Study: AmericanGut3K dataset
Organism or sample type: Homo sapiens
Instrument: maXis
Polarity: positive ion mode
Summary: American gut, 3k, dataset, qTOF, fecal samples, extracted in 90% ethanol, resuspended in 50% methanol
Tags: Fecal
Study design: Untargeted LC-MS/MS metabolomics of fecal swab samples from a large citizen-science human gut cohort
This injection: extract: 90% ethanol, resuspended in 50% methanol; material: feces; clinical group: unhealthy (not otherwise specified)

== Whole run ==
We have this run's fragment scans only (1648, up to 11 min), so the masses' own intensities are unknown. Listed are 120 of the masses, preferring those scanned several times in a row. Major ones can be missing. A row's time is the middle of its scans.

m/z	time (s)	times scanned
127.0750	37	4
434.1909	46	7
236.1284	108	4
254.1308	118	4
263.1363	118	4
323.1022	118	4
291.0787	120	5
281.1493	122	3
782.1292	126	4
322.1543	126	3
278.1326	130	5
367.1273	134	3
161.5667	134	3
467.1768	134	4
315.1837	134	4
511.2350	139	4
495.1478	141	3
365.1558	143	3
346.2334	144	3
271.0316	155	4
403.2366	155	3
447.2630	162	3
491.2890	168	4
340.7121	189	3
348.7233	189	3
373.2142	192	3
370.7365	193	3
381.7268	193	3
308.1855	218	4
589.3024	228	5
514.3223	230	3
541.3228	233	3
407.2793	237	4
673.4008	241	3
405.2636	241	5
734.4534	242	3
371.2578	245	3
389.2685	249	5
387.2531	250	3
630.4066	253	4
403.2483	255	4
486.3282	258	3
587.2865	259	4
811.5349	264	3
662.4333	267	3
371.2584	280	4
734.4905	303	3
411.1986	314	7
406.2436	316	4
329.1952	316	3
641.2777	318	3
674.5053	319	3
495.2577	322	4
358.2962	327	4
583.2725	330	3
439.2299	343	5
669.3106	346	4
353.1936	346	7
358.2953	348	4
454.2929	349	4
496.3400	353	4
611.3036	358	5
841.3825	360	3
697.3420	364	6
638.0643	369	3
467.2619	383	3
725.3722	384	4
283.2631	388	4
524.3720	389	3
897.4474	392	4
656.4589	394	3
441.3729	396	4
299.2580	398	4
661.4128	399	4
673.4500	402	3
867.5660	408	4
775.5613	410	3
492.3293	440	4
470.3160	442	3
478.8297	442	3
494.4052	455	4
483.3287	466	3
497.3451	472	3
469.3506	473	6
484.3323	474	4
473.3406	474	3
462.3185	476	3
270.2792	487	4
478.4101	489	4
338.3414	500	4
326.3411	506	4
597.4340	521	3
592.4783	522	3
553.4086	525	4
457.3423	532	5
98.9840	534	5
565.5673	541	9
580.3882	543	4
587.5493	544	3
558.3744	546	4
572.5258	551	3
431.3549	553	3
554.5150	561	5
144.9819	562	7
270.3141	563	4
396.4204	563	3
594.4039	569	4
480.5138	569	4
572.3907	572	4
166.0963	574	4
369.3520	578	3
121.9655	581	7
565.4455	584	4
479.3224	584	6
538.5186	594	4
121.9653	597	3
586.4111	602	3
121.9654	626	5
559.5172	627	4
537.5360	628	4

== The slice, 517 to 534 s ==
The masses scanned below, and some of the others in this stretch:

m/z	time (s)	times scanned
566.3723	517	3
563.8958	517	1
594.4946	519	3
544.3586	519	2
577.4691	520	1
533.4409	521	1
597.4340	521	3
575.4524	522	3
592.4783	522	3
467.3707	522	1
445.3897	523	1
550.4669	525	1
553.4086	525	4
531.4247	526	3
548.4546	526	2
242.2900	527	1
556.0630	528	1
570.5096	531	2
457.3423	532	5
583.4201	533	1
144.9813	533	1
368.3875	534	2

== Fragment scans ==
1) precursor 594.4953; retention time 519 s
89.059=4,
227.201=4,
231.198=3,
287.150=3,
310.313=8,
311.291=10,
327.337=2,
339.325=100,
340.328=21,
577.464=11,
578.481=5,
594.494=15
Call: Ion C32H68NO8+, likely [M+NH4]+ of C32H64O8; structure open. Some main peaks are unassigned, so the spectrum may be mixed.

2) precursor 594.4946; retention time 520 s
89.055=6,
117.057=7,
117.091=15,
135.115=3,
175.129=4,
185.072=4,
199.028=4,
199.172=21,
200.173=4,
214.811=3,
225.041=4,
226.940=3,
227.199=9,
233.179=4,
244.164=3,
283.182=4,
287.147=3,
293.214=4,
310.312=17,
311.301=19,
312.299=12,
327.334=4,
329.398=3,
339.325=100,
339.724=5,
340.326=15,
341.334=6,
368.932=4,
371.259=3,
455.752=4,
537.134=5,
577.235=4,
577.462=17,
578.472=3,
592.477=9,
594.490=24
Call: Best ion formula, uncertain: C32H68NO8+. This ion alone may not settle the call. Some main peaks are unassigned, so the spectrum may be mixed.

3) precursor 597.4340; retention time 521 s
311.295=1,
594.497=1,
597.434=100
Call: Best ion formula, uncertain: C32H62NaO8+. This ion alone may not settle the call. (p = 0.82).
Fragment ions:
311.295 = C20H39O2+
597.434 = C32H62NaO8+ precursor

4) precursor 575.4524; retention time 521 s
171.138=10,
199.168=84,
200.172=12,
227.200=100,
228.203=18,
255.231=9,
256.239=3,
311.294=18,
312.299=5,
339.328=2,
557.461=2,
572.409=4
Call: Likely CCCCCCCCCCCC(=O)OCCOCCOCCOCCOCCOC(=O)CCCCCCCCC or a close isomer (C32H62O8, [M+H]+). (p = 0.71). Likely class: Glycerolipids.
Fragment ions:
171.138 = C10H19O2+
199.168 = C12H23O2+
227.200 = C14H27O2+
255.231 = C16H31O2+
311.294 = C20H39O2+

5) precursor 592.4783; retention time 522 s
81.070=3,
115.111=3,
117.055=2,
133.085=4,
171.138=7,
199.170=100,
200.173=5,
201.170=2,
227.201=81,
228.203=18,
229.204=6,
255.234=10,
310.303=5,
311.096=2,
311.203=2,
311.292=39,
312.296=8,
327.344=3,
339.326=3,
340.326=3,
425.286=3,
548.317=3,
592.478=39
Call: Elutes with scan 4, and together they fit one molecule, C32H62O8, as [M+H]+ there and [M+NH4]+ here. So this ion is probably C32H66NO8+.
Fragment ions:
171.138 = C10H19O2+
199.170 = C12H23O2+
227.201 = C14H27O2+
311.292 = C20H39O2+
592.478 = C32H66NO8+ precursor

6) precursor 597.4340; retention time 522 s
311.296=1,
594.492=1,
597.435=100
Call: Elutes with scan 4, and together they fit one molecule, C32H62O8, as [M+H]+ there and [M+Na]+ here. So this ion is probably C32H62NaO8+.

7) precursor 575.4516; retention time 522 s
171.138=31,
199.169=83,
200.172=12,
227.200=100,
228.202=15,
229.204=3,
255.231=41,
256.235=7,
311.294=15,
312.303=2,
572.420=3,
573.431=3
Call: Likely CCCCCCCCCCCC(=O)OCCOCCOCCOCCOCCOC(=O)CCCCCCCCC or a close isomer (C32H62O8, [M+H]+). (p = 0.71). Likely class: Glycerolipids.
Fragment ions:
171.138 = C10H19O2+
199.169 = C12H23O2+
227.200 = C14H27O2+
255.231 = C16H31O2+
311.294 = C20H39O2+

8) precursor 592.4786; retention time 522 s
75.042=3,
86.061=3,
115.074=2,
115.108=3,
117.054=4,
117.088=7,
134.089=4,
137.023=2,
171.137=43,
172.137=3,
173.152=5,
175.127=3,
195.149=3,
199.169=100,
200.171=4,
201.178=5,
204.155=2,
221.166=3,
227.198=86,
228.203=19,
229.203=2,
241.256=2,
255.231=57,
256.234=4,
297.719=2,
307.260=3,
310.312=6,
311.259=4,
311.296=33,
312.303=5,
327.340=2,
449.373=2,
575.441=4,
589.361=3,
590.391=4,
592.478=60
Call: Appears at about the same time as scan 4, and the two masses fit one molecule, C32H62O8, as [M+H]+ there and [M+NH4]+ here. So this ion is probably C32H66NO8+.
Fragment ions:
171.137 = C10H19O2+
199.169 = C12H23O2+
255.231 = C16H31O2+
311.259 = C19H35O3+
311.296 = C20H39O2+
592.478 = C32H66NO8+ precursor

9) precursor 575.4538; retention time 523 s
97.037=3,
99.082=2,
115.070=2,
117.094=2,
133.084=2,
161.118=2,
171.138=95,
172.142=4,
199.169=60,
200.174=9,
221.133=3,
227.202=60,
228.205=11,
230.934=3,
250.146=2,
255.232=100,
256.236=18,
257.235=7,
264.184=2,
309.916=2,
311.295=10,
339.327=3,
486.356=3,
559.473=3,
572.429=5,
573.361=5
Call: Best ion formula, uncertain: C32H63O8+. (p = 0.64).
Fragment ions:
171.138 = C10H19O2+
199.169 = C12H23O2+
255.232 = C16H31O2+
311.295 = C20H39O2+
Chance of each structure for C32H62O8 [M+H]+:
0.16 CCCCCCCCCCCCCC(=O)OCCOCCOCCOCCOCCOC(=O)CCCCCCC (in silico)
0.84 other

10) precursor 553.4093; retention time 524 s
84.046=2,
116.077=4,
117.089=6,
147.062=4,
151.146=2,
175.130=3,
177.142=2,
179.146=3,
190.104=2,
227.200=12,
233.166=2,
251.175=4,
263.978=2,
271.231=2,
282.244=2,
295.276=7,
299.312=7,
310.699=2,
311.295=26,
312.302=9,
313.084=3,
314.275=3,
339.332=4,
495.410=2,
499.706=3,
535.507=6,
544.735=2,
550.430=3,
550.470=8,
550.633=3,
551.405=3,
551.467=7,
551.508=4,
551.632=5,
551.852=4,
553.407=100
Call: Best ion formula, uncertain: C30H58NaO7+. This ion alone may not settle the call.

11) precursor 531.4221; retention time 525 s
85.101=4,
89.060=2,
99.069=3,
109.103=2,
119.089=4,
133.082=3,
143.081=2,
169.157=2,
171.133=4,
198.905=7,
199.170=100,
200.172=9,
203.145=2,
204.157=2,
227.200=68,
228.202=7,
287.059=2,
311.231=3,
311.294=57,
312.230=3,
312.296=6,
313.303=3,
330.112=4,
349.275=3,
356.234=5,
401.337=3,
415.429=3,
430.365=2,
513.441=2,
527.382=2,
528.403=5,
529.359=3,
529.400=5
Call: The ion is C30H59O7+. A better scan would help confirm this. (p = 0.91).
Fragment ions:
85.101 = C6H13+
199.170 = C12H23O2+
227.200 = C14H27O2+
311.294 = C20H39O2+

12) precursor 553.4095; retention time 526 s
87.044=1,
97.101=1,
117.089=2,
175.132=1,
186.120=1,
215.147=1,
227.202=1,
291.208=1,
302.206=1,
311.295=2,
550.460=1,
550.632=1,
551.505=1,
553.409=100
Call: Best ion formula, uncertain: C30H58NaO7+. This ion alone may not settle the call.

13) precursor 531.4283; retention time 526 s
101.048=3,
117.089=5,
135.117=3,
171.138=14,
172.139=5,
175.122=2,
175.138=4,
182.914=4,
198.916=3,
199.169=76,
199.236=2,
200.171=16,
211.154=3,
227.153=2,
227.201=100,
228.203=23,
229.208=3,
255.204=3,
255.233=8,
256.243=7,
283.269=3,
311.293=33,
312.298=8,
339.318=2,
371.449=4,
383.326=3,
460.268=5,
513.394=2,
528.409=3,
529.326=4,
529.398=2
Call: The ion is C30H59O7+. A better scan would help confirm this. (p = 0.92).
Fragment ions:
171.138 = C10H19O2+
199.169 = C12H23O2+
227.201 = C14H27O2+
311.293 = C20H39O2+

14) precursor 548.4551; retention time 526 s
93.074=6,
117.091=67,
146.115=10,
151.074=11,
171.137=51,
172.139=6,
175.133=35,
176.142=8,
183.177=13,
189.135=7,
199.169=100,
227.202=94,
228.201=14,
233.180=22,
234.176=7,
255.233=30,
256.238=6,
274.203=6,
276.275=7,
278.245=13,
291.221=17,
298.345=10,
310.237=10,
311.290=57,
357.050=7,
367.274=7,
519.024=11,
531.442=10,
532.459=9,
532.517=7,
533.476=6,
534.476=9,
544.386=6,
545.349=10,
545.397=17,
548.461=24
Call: Best ion formula, uncertain: C30H62NO7+. A better scan would help confirm this. (p = 0.79).
Fragment ions:
117.091 = C6H13O2+
151.074 = C9H11O2+
171.137 = C10H19O2+
175.133 = C9H19O3+
176.142 = C12H18N+
199.169 = C12H23O2+
255.233 = C16H31O2+
298.345 = C20H44N+

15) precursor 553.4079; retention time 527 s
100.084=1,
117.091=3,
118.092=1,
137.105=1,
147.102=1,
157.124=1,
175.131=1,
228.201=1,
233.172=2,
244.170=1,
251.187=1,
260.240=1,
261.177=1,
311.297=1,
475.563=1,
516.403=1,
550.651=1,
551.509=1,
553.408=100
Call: Best ion formula, uncertain: C30H58NaO7+. This ion alone may not settle the call.

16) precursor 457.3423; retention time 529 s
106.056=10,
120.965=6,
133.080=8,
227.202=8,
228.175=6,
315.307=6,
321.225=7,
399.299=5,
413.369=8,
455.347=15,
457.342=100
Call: Best ion formula, uncertain: C28H45N2O3+. A better scan would help confirm this.

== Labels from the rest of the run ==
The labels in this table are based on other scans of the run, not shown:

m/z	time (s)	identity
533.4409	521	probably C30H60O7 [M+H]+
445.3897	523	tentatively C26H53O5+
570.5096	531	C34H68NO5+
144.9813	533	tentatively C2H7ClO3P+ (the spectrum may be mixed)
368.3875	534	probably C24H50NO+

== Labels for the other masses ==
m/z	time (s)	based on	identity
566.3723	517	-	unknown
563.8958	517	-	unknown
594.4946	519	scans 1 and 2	probably C32H64O8 [M+NH4]+ (the spectrum may be mixed)
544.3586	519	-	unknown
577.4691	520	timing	probably [M+H]+ of the molecule that gives 594.4946 (C32H64O8)
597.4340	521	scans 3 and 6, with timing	probably [M+Na]+ of the molecule that gives 575.4524 (C32H62O8), usually a lab contaminant
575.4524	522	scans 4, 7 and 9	likely CCCCCCCCCCCC(=O)OCCOCCOCCOCCOCCOC(=O)CCCCCCCCC or an isomer, C32H62O8 [M+H]+, usually a lab contaminant
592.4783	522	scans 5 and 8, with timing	probably [M+NH4]+ of the molecule that gives 575.4524 (C32H62O8), usually a lab contaminant
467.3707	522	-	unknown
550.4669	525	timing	probably [M+NH4]+ of the molecule that gives 533.4409 (C30H60O7)
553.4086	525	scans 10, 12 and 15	tentatively C30H58NaO7+
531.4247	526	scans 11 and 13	probably C30H59O7+
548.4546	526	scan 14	tentatively C30H62NO7+
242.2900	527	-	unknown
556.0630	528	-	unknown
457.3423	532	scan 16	tentatively C28H45N2O3+
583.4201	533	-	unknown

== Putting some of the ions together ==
- At 519 s, 2 masses probably come from one molecule, C32H64O8: 594.4946 [M+NH4]+ and 577.4691 [M+H]+.
- At 521 s, 2 masses probably come from one molecule, C30H60O7: 533.4409 [M+H]+ and 550.4669 [M+NH4]+.
- At 522 s, 3 masses probably come from one molecule, likely CCCCCCCCCCCC(=O)OCCOCCOCCOCCOCCOC(=O)CCCCCCCCC or an isomer (C32H62O8), usually a lab contaminant: 575.4524 [M+H]+, 597.4340 [M+Na]+ and 592.4783 [M+NH4]+.